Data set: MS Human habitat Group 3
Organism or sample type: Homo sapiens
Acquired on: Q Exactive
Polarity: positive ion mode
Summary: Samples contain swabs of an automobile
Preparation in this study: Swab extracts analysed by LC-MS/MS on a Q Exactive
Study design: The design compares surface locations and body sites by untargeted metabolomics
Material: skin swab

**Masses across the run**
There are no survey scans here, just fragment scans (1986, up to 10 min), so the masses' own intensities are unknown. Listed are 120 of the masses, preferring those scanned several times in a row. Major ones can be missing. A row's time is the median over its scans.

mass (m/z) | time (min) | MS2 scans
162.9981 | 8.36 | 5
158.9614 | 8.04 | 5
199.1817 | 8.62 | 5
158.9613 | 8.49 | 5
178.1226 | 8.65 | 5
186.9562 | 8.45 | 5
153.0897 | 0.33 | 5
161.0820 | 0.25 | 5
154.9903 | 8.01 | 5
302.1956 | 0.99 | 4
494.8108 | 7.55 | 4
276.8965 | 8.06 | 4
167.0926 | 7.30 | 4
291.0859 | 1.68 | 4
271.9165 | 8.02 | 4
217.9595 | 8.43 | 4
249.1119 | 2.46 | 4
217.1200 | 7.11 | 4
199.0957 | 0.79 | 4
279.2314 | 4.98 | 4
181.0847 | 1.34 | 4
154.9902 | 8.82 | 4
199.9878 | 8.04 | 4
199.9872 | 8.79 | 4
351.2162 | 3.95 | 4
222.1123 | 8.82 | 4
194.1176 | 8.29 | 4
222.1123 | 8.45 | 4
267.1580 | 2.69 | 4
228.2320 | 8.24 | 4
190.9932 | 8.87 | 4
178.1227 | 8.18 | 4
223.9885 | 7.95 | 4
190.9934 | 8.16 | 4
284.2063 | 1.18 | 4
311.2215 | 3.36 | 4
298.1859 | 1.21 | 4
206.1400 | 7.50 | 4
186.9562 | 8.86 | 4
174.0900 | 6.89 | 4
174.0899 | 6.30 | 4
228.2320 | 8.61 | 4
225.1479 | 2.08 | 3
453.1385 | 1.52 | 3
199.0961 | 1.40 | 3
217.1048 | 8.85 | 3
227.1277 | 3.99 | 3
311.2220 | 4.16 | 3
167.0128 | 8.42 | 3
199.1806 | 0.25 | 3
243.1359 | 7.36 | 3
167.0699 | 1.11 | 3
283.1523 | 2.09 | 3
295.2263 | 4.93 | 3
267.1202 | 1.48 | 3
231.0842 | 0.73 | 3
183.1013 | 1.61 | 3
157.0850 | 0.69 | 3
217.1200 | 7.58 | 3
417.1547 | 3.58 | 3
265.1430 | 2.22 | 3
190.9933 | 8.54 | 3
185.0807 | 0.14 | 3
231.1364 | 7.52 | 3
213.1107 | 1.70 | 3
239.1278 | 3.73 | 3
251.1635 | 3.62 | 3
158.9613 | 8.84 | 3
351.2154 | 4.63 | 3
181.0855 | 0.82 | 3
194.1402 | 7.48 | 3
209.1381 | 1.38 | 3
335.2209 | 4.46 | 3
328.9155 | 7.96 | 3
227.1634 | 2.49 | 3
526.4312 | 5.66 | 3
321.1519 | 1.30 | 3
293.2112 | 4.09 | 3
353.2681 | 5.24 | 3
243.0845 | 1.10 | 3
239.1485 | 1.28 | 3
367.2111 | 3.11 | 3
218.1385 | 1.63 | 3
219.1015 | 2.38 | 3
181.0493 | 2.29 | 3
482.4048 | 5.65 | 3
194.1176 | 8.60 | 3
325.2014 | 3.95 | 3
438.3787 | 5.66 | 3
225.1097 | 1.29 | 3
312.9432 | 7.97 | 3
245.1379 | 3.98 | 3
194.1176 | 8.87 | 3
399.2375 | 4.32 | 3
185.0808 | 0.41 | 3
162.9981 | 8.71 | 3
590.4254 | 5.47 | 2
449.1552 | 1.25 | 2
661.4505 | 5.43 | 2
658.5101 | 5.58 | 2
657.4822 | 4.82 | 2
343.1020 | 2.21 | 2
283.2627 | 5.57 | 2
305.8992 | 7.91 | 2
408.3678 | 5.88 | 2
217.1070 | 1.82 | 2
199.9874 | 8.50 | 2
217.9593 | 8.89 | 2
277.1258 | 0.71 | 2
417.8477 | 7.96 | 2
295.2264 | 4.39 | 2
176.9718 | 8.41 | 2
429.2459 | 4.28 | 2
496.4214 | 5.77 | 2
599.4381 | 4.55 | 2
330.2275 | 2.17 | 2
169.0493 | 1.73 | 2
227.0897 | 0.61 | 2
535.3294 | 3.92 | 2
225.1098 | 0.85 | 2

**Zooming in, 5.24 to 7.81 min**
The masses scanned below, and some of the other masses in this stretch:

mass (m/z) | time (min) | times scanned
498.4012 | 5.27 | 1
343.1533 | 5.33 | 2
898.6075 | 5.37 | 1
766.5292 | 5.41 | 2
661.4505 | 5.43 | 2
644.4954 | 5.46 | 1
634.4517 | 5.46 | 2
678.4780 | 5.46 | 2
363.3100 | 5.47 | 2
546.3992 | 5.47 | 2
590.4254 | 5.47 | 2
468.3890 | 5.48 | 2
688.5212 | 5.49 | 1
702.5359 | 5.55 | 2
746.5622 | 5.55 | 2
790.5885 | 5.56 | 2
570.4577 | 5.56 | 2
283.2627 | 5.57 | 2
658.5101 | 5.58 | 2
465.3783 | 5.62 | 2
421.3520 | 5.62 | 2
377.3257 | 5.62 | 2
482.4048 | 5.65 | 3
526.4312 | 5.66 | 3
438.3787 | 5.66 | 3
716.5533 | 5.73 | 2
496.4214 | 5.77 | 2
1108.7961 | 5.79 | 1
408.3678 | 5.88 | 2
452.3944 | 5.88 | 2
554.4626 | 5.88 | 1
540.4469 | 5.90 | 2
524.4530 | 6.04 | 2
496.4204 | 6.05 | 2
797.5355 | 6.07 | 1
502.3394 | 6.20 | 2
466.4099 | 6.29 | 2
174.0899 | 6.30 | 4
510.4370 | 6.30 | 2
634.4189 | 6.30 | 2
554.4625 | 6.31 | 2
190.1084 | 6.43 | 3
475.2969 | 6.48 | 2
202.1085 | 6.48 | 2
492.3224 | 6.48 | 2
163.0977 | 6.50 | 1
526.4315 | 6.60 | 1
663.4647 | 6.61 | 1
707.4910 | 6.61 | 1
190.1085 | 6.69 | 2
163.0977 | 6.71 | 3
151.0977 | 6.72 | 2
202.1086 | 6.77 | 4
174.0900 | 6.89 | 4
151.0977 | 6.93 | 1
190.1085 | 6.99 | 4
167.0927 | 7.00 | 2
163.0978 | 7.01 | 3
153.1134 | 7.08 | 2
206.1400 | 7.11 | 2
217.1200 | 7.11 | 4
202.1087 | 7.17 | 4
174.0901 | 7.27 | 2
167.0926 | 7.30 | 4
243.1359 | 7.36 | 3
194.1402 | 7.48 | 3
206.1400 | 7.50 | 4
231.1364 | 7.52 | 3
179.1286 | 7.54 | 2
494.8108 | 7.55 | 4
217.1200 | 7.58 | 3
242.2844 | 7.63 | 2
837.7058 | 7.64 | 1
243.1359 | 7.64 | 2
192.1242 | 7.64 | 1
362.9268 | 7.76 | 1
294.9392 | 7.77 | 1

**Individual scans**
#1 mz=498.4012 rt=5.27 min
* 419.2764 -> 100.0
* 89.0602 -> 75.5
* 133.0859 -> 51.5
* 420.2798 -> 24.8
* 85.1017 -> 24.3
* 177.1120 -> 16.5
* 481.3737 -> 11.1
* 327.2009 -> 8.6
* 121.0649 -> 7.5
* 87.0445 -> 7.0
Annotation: Tentative composition C25H56NO8+.
Assigned peaks:
  85.1017 C6H13+
  87.0445 C4H7O2+
  89.0602 C4H9O2+
  121.0649 C8H9O+
  177.1120 C8H17O4+
  327.2009 C14H31O8+
  481.3737 C25H53O8+

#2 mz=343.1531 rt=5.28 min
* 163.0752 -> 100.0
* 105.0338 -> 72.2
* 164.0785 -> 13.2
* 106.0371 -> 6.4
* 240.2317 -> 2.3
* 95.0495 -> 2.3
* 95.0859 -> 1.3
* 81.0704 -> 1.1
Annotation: [M+H]+ of C20H22O5; best candidate, uncertain: Di(propylene glycol) dibenzoate, CC(COCC(C)OC(=O)c1ccccc1)OC(=O)c1ccccc1.
Possible structures for C20H22O5 [M+H]+ (probability):
  Di(propylene glycol) dibenzoate, CC(COCC(C)OC(=O)c1ccccc1)OC(=O)c1ccccc1: 61%
  2-(2-benzoyloxypropoxy)propyl benzoate, CC(COC(=O)c1ccccc1)OCC(C)OC(=O)c1ccccc1: 11%
  3-(3-benzoyloxypropoxy)propyl benzoate, O=C(OCCCOCCCOC(=O)c1ccccc1)c1ccccc1: 10%
  2-(1-benzoyloxypropan-2-yloxy)propyl benzoate, CC(COC(=O)c1ccccc1)OC(C)COC(=O)c1ccccc1: 9%
  other: 9%
Assigned peaks:
  105.0338 C7H5O+
  163.0752 C10H11O2+

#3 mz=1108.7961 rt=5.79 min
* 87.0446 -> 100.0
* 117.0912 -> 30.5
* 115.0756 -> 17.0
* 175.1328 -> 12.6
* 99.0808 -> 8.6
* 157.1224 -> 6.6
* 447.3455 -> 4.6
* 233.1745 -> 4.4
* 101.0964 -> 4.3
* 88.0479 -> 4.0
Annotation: Small ions: 157.1224 C9H17O2+, 117.0912 C6H13O2+, 115.0756 C6H11O2+, 99.0808 C6H11O+, 87.0446 C4H7O2+.

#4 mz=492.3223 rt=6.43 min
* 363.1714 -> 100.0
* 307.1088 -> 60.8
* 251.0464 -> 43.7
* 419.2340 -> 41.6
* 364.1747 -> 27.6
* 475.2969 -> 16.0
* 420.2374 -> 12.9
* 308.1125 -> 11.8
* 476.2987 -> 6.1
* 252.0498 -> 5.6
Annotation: [M+NH4]+ of C28H43O4P; best candidate, uncertain: bis(2,4-ditert-butylphenyl) hydrogen phosphate, CC(C)(C)c1ccc(OP(=O)(O)Oc2ccc(C(C)(C)C)cc2C(C)(C)C)c(C(C)(C)C)c1. Likely class: Organic phosphoric acids and derivatives.
Possible structures for C28H43O4P [M+NH4]+ (probability):
  bis(2,4-ditert-butylphenyl) hydrogen phosphate, CC(C)(C)c1ccc(OP(=O)(O)Oc2ccc(C(C)(C)C)cc2C(C)(C)C)c(C(C)(C)C)c1: 64%
  bis(2,6-ditert-butylphenyl) hydrogen phosphate, CC(C)(C)c1cccc(C(C)(C)C)c1OP(=O)(O)Oc1c(C(C)(C)C)cccc1C(C)(C)C: 4%
  bis(3,5-ditert-butylphenyl) hydrogen phosphate, CC(C)(C)c1cc(OP(=O)(O)Oc2cc(C(C)(C)C)cc(C(C)(C)C)c2)cc(C(C)(C)C)c1: 3%
  other: 29%
Assigned peaks:
  251.0464 C12H12O4P+
  307.1088 C16H20O4P+
  363.1714 C20H28O4P+
  419.2340 C24H36O4P+
  475.2969 C28H44O4P+

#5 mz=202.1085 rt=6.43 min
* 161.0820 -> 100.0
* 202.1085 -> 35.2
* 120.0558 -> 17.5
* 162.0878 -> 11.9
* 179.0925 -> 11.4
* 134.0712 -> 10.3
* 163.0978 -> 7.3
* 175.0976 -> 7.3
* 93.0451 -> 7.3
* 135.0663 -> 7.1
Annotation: Ion formula C10H12N5+; adduct and structure open.
Assigned peaks:
  93.0451 C5H5N2+
  120.0558 C6H6N3+
  134.0712 C7H8N3+
  135.0663 C6H7N4+
  161.0820 C8H9N4+
  163.0978 C8H11N4+
  175.0976 C9H11N4+
  202.1085 C10H12N5+ precursor

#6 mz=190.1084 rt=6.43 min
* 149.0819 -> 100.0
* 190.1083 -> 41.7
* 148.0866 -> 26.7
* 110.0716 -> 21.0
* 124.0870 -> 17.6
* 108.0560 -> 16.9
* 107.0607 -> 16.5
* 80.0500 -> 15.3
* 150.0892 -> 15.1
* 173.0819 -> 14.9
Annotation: Ion formula C9H12N5+; adduct and structure open.
Assigned peaks:
  80.0500 C5H6N+
  107.0607 C6H7N2+
  108.0560 C5H6N3+
  110.0716 C5H8N3+
  124.0870 C6H10N3+
  148.0866 C8H10N3+
  149.0819 C7H9N4+
  150.0892 C7H10N4+•
  173.0819 C9H9N4+
  190.1083 C9H12N5+ precursor

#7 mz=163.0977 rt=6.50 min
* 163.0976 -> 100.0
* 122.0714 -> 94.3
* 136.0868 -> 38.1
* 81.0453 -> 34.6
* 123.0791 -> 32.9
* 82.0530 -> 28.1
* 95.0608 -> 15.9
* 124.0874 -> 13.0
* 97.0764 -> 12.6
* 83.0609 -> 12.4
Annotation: Ion formula C8H11N4+; adduct and structure open.
Assigned peaks:
  81.0453 C4H5N2+
  83.0609 C4H7N2+
  95.0608 C5H7N2+
  97.0764 C5H9N2+
  122.0714 C6H8N3+
  123.0791 C6H9N3+•
  124.0874 C6H10N3+
  136.0868 C7H10N3+
  163.0976 C8H11N4+ precursor

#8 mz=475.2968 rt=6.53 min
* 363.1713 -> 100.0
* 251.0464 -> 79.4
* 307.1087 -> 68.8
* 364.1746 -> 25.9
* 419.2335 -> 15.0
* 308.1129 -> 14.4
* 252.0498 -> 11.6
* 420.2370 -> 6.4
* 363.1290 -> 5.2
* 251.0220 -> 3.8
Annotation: Appears at about the same time as scan 4, and the two masses fit one molecule, C28H43O4P, as [M+NH4]+ there and [M+H]+ here. So this ion is probably C28H44O4P+.
Assigned peaks:
  251.0464 C12H12O4P+
  307.1087 C16H20O4P+
  363.1713 C20H28O4P+
  419.2335 C24H36O4P+

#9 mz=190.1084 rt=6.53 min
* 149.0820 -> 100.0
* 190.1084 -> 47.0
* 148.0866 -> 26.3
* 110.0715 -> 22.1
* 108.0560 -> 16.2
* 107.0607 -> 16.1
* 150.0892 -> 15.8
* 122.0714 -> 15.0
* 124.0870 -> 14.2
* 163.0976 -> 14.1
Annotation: Ion formula C9H12N5+; adduct and structure open.
Assigned peaks:
  107.0607 C6H7N2+
  108.0560 C5H6N3+
  110.0715 C5H8N3+
  122.0714 C6H8N3+
  124.0870 C6H10N3+
  148.0866 C8H10N3+
  149.0820 C7H9N4+
  150.0892 C7H10N4+•
  163.0976 C8H11N4+
  190.1084 C9H12N5+ precursor

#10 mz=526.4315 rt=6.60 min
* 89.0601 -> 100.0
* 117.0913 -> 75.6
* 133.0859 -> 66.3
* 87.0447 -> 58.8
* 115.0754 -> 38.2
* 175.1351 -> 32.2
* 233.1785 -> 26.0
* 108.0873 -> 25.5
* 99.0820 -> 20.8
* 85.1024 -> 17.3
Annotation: Ion formula C27H60NO8+; adduct and structure open. Likely class: Organooxygen compounds.
Assigned peaks:
  87.0447 C4H7O2+
  115.0754 C6H11O2+
  117.0913 C6H13O2+
  175.1351 C12H17N+•
  233.1785 C15H23NO+•

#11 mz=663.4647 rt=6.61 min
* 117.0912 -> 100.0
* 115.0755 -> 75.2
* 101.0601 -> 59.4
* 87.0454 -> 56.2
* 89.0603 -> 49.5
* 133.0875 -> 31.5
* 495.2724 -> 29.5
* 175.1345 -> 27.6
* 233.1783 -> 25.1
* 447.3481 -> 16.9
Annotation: Small ions: 117.0912 C6H13O2+, 115.0755 C6H11O2+, 101.0601 C5H9O2+, 89.0603 C4H9O2+.

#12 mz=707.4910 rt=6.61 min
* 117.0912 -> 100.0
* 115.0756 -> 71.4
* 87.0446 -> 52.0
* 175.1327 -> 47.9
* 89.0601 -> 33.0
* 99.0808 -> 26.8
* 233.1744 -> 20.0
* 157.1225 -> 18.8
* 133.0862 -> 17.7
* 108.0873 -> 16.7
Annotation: Small ions: 157.1225 C9H17O2+, 117.0912 C6H13O2+, 115.0756 C6H11O2+, 99.0808 C6H11O+, 89.0601 C4H9O2+, 87.0446 C4H7O2+.

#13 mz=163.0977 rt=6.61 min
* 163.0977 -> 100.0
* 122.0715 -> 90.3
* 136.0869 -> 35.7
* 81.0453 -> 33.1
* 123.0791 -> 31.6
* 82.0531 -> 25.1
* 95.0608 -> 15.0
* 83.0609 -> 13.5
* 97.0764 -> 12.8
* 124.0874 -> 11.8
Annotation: Ion formula C8H11N4+; adduct and structure open.
Assigned peaks:
  81.0453 C4H5N2+
  83.0609 C4H7N2+
  95.0608 C5H7N2+
  97.0764 C5H9N2+
  122.0715 C6H8N3+
  123.0791 C6H9N3+•
  124.0874 C6H10N3+
  136.0869 C7H10N3+
  163.0977 C8H11N4+ precursor

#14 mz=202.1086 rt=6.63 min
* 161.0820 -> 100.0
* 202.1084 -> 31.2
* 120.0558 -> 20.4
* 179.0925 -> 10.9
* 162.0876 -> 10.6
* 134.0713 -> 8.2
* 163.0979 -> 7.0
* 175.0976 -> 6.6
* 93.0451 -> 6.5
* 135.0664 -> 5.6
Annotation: Ion formula C10H12N5+; adduct and structure open.
Assigned peaks:
  93.0451 C5H5N2+
  120.0558 C6H6N3+
  134.0713 C7H8N3+
  135.0664 C6H7N4+
  161.0820 C8H9N4+
  163.0979 C8H11N4+
  175.0976 C9H11N4+
  202.1084 C10H12N5+ precursor

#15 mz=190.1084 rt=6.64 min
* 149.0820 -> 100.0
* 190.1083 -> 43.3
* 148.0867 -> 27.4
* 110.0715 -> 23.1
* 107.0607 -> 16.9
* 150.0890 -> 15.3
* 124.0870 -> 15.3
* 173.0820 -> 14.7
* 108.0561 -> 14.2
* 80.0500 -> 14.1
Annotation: Ion formula C9H12N5+; adduct and structure open.
Assigned peaks:
  80.0500 C5H6N+
  107.0607 C6H7N2+
  108.0561 C5H6N3+
  110.0715 C5H8N3+
  124.0870 C6H10N3+
  148.0867 C8H10N3+
  149.0820 C7H9N4+
  173.0820 C9H9N4+
  190.1083 C9H12N5+ precursor

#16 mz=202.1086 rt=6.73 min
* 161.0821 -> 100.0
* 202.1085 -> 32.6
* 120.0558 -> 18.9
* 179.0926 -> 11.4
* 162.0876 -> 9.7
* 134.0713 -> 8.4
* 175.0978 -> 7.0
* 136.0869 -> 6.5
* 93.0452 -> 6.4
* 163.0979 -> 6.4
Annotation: Ion formula C10H12N5+; adduct and structure open.
Assigned peaks:
  93.0452 C5H5N2+
  120.0558 C6H6N3+
  134.0713 C7H8N3+
  136.0869 C7H10N3+
  161.0821 C8H9N4+
  163.0979 C8H11N4+
  175.0978 C9H11N4+
  202.1085 C10H12N5+ precursor

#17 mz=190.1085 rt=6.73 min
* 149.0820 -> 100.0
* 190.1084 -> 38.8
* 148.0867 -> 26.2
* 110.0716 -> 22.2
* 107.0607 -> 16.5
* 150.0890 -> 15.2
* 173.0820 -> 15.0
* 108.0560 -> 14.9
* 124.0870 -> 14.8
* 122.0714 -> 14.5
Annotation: Ion formula C9H12N5+; adduct and structure open.
Assigned peaks:
  107.0607 C6H7N2+
  108.0560 C5H6N3+
  110.0716 C5H8N3+
  122.0714 C6H8N3+
  124.0870 C6H10N3+
  148.0867 C8H10N3+
  149.0820 C7H9N4+
  173.0820 C9H9N4+
  190.1084 C9H12N5+ precursor

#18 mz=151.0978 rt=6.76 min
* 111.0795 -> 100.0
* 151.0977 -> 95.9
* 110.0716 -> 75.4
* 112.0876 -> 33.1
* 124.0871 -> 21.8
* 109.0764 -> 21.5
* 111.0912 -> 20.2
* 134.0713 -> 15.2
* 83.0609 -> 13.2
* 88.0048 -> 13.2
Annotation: Ion formula C7H11N4+; adduct and structure open.
Assigned peaks:
  83.0609 C4H7N2+
  109.0764 C6H9N2+
  110.0716 C5H8N3+
  111.0912 C6H11N2+
  112.0876 C5H10N3+
  124.0871 C6H10N3+
  134.0713 C7H8N3+
  151.0977 C7H11N4+ precursor

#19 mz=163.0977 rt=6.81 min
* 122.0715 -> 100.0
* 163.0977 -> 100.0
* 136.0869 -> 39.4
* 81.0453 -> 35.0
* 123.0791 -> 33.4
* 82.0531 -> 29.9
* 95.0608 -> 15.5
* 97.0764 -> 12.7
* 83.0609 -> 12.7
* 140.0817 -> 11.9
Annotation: Ion formula C8H11N4+; adduct and structure open.
Assigned peaks:
  81.0453 C4H5N2+
  83.0609 C4H7N2+
  95.0608 C5H7N2+
  97.0764 C5H9N2+
  122.0715 C6H8N3+
  123.0791 C6H9N3+•
  136.0869 C7H10N3+
  163.0977 C8H11N4+ precursor

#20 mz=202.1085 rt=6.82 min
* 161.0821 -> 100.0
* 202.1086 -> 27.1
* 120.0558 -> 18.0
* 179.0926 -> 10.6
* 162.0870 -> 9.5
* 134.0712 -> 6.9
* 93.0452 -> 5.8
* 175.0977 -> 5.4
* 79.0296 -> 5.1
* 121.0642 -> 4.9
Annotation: Ion formula C10H12N5+; adduct and structure open.
Assigned peaks:
  79.0296 C4H3N2+
  93.0452 C5H5N2+
  120.0558 C6H6N3+
  134.0712 C7H8N3+
  161.0821 C8H9N4+
  175.0977 C9H11N4+
  202.1086 C10H12N5+ precursor

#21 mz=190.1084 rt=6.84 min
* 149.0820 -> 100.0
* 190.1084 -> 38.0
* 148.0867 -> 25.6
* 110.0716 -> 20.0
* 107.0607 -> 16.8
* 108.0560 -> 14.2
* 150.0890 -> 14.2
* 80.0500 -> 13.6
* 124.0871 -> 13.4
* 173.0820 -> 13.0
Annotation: Ion formula C9H12N5+; adduct and structure open.
Assigned peaks:
  80.0500 C5H6N+
  107.0607 C6H7N2+
  108.0560 C5H6N3+
  110.0716 C5H8N3+
  124.0871 C6H10N3+
  148.0867 C8H10N3+
  149.0820 C7H9N4+
  173.0820 C9H9N4+
  190.1084 C9H12N5+ precursor

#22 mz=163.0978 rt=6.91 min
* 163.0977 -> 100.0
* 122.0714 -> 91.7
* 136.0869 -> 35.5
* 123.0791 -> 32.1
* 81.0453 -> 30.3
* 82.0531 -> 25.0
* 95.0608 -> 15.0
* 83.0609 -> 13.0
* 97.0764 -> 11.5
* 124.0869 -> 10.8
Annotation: Ion formula C8H11N4+; adduct and structure open.
Assigned peaks:
  81.0453 C4H5N2+
  83.0609 C4H7N2+
  95.0608 C5H7N2+
  97.0764 C5H9N2+
  122.0714 C6H8N3+
  123.0791 C6H9N3+•
  124.0869 C6H10N3+
  136.0869 C7H10N3+
  163.0977 C8H11N4+ precursor

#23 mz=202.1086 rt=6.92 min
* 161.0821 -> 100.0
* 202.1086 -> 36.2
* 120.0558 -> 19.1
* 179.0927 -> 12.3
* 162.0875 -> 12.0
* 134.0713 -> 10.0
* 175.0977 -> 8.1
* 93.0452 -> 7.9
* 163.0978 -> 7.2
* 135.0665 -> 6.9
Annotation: Ion formula C10H12N5+; adduct and structure open.
Assigned peaks:
  93.0452 C5H5N2+
  120.0558 C6H6N3+
  134.0713 C7H8N3+
  135.0665 C6H7N4+
  161.0821 C8H9N4+
  163.0978 C8H11N4+
  175.0977 C9H11N4+
  202.1086 C10H12N5+ precursor

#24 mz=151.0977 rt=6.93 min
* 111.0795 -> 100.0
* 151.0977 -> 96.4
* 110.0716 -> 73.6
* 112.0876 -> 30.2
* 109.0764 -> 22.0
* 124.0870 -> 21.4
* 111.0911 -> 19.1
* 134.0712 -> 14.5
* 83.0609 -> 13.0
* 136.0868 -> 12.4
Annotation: Ion formula C7H11N4+; adduct and structure open.
Assigned peaks:
  83.0609 C4H7N2+
  109.0764 C6H9N2+
  110.0716 C5H8N3+
  111.0911 C6H11N2+
  112.0876 C5H10N3+
  124.0870 C6H10N3+
  134.0712 C7H8N3+
  151.0977 C7H11N4+ precursor

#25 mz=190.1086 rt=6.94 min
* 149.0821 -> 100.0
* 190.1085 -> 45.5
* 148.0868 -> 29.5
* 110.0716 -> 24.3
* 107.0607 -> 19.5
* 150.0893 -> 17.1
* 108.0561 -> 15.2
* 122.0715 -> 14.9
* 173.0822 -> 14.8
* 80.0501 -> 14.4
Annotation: Ion formula C9H12N5+; adduct and structure open.
Assigned peaks:
  80.0501 C5H6N+
  107.0607 C6H7N2+
  108.0561 C5H6N3+
  110.0716 C5H8N3+
  122.0715 C6H8N3+
  148.0868 C8H10N3+
  149.0821 C7H9N4+
  150.0893 C7H10N4+•
  173.0822 C9H9N4+
  190.1085 C9H12N5+ precursor

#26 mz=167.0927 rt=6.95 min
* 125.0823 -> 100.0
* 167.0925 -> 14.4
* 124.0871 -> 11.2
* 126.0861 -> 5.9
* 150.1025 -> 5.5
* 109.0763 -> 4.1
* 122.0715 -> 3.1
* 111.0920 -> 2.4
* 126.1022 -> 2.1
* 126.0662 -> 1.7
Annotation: Ion C7H11N4O+, likely [M+H]+ of C7H10N4O; structure open. Likely class: Organonitrogen compounds.
Possible structures for C7H10N4O [M+H]+ (probability):
  CC(=O)Nc1nc(C)nc(C)n1 (in silico): 6%
  CC(=O)Nc1nnc(C)c(C)n1 (in silico): 5%
  N-[6-(methylamino)pyrimidin-4-yl]acetamide, CNc1cc(NC(C)=O)ncn1: 4%
  other: 85%
Assigned peaks:
  109.0763 C6H9N2+
  124.0871 C6H10N3+
  125.0823 C5H9N4+
  167.0925 C7H11N4O+ precursor

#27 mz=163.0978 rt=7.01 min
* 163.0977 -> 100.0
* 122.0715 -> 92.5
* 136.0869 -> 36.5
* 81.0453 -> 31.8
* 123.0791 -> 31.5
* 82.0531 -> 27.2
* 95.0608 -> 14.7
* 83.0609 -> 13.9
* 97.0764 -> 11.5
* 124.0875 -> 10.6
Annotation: Ion formula C8H11N4+; adduct and structure open.
Assigned peaks:
  81.0453 C4H5N2+
  83.0609 C4H7N2+
  95.0608 C5H7N2+
  97.0764 C5H9N2+
  122.0715 C6H8N3+
  123.0791 C6H9N3+•
  124.0875 C6H10N3+
  136.0869 C7H10N3+
  163.0977 C8H11N4+ precursor

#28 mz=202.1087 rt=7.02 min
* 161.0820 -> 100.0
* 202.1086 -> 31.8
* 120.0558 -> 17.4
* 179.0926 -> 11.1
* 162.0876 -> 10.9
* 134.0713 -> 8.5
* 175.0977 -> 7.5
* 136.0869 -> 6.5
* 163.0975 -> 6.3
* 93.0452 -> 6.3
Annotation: Ion formula C10H12N5+; adduct and structure open.
Assigned peaks:
  93.0452 C5H5N2+
  120.0558 C6H6N3+
  134.0713 C7H8N3+
  136.0869 C7H10N3+
  161.0820 C8H9N4+
  163.0975 C8H11N4+
  175.0977 C9H11N4+
  202.1086 C10H12N5+ precursor

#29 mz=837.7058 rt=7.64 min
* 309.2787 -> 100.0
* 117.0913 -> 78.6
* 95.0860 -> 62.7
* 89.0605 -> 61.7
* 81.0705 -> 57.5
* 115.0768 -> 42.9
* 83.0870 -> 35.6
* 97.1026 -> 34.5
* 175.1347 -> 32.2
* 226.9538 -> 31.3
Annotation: Small ions: 117.0913 C6H13O2+, 95.0860 C7H11+, 89.0605 C4H9O2+, 81.0705 C6H9+.

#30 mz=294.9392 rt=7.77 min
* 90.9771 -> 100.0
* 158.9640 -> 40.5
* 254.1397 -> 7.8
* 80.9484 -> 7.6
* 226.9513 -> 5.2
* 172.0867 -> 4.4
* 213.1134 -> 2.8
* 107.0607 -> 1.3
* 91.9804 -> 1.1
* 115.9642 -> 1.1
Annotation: Reads as salt cluster ion.

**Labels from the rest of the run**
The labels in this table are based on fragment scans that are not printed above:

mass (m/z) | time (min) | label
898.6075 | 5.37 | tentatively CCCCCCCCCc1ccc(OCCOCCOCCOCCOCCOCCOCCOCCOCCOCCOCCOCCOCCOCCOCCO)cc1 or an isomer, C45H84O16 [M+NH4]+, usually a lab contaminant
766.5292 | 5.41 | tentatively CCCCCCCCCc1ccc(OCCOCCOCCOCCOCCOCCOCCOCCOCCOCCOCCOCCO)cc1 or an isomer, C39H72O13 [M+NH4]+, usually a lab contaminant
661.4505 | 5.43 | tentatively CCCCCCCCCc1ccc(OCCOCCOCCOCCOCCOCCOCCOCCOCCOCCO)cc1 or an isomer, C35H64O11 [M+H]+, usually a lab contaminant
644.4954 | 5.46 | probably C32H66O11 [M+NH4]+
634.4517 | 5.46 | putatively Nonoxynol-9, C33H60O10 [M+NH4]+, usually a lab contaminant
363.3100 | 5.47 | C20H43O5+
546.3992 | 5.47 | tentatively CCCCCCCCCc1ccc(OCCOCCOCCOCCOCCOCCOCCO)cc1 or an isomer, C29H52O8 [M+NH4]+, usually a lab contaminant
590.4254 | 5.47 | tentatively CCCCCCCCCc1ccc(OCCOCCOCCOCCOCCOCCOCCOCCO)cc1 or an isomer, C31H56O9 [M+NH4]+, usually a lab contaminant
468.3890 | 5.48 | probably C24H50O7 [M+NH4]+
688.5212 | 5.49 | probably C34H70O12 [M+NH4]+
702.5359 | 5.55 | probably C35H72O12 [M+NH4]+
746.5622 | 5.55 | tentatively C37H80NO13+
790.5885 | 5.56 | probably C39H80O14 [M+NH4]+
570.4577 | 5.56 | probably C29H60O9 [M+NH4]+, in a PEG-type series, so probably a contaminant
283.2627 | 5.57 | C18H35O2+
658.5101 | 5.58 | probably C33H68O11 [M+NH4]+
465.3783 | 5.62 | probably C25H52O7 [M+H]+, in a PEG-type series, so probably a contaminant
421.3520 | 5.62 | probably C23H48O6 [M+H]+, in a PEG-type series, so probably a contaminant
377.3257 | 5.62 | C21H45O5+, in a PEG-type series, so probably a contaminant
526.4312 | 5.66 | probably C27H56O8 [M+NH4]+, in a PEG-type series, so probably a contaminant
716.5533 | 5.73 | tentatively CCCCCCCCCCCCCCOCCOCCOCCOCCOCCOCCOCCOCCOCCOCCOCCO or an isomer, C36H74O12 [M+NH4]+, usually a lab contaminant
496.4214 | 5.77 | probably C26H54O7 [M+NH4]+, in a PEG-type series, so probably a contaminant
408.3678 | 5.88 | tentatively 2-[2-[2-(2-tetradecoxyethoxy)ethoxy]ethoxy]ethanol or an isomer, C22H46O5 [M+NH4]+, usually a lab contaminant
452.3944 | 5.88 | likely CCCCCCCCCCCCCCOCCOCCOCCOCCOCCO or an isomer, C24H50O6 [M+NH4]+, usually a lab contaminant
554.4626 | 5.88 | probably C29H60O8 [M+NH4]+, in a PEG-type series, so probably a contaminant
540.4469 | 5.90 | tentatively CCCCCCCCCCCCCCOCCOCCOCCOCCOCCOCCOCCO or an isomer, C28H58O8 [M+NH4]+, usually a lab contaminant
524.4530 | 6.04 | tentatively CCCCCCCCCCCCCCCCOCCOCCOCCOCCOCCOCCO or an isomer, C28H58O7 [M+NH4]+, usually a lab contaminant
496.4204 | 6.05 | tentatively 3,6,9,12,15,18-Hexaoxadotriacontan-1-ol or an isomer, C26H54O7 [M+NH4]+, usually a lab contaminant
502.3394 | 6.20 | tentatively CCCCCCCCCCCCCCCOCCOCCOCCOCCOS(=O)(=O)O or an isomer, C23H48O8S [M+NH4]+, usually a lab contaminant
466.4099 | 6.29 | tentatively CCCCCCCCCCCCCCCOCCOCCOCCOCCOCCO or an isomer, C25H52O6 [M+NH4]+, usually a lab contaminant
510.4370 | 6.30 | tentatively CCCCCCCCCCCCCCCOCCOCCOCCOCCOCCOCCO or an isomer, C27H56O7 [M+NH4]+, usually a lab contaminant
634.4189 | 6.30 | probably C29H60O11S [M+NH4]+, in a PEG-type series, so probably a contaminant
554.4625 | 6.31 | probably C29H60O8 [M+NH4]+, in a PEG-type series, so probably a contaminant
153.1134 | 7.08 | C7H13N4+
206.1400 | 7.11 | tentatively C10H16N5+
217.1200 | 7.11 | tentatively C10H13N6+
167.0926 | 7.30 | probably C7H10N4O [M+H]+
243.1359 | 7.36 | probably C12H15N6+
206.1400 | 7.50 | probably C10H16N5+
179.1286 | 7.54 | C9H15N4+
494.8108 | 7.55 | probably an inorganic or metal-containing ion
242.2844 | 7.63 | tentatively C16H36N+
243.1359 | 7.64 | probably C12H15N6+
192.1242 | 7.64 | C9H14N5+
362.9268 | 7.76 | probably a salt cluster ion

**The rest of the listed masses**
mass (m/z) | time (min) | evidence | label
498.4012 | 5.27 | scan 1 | tentatively C25H56NO8+
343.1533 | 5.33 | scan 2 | tentatively Di(propylene glycol) dibenzoate, C20H22O5 [M+H]+, usually a lab contaminant
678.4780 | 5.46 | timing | probably [M+NH4]+ of the molecule that gives 661.4505 (C35H64O11), usually a lab contaminant
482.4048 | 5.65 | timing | probably [M+NH4]+ of the molecule that gives 465.3783 (C25H52O7), in a PEG-type series, so probably a contaminant
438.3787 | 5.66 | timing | probably [M+NH4]+ of the molecule that gives 421.3520 (C23H48O6), in a PEG-type series, so probably a contaminant
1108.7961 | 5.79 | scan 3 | unassigned
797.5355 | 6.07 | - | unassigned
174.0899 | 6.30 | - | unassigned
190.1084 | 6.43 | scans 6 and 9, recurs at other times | C9H12N5+ (perhaps background, or a peak's tail)
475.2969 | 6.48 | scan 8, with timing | probably [M+H]+ of the molecule that gives 492.3224 (C28H43O4P), usually a lab contaminant
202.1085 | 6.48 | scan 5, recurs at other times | C10H12N5+ (perhaps background, or a peak's tail)
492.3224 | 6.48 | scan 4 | tentatively bis(2,4-ditert-butylphenyl) hydrogen phosphate, C28H43O4P [M+NH4]+, usually a lab contaminant
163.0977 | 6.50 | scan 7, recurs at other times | C8H11N4+ (perhaps background, or a peak's tail)
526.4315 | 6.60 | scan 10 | C27H60NO8+
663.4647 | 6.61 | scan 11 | unassigned
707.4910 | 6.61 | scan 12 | unassigned
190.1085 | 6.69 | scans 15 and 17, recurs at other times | C9H12N5+ (perhaps background, or a peak's tail)
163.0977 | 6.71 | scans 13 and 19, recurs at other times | C8H11N4+ (perhaps background, or a peak's tail)
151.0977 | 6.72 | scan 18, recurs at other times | C7H11N4+ (perhaps background, or a peak's tail)
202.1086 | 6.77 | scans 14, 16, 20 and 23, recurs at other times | C10H12N5+ (perhaps background, or a peak's tail)
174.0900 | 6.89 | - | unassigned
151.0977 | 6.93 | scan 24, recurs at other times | C7H11N4+ (perhaps background, or a peak's tail)
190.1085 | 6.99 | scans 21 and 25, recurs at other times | C9H12N5+ (perhaps background, or a peak's tail)
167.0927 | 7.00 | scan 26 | probably C7H10N4O [M+H]+
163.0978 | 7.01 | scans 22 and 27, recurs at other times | C8H11N4+ (perhaps background, or a peak's tail)
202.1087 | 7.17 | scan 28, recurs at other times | C10H12N5+ (perhaps background, or a peak's tail)
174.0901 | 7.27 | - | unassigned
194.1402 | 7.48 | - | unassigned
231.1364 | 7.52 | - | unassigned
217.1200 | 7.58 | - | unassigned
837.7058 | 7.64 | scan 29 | unassigned
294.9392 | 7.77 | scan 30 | probably a salt cluster ion

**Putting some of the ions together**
- At 5.43 min, 2 masses probably come from one molecule, tentatively CCCCCCCCCc1ccc(OCCOCCOCCOCCOCCOCCOCCOCCOCCOCCO)cc1 or an isomer (C35H64O11), usually a lab contaminant: 661.4505 [M+H]+ and 678.4780 [M+NH4]+.
- At 5.62 min, 2 masses probably come from one molecule, C25H52O7, in a PEG-type series, so probably a contaminant: 465.3783 [M+H]+ and 482.4048 [M+NH4]+.
- At 5.62 min, 2 masses probably come from one molecule, C23H48O6, in a PEG-type series, so probably a contaminant: 421.3520 [M+H]+ and 438.3787 [M+NH4]+.
- At 6.48 min, 2 masses probably come from one molecule, tentatively bis(2,4-ditert-butylphenyl) hydrogen phosphate (C28H43O4P), usually a lab contaminant: 492.3224 [M+NH4]+ and 475.2969 [M+H]+.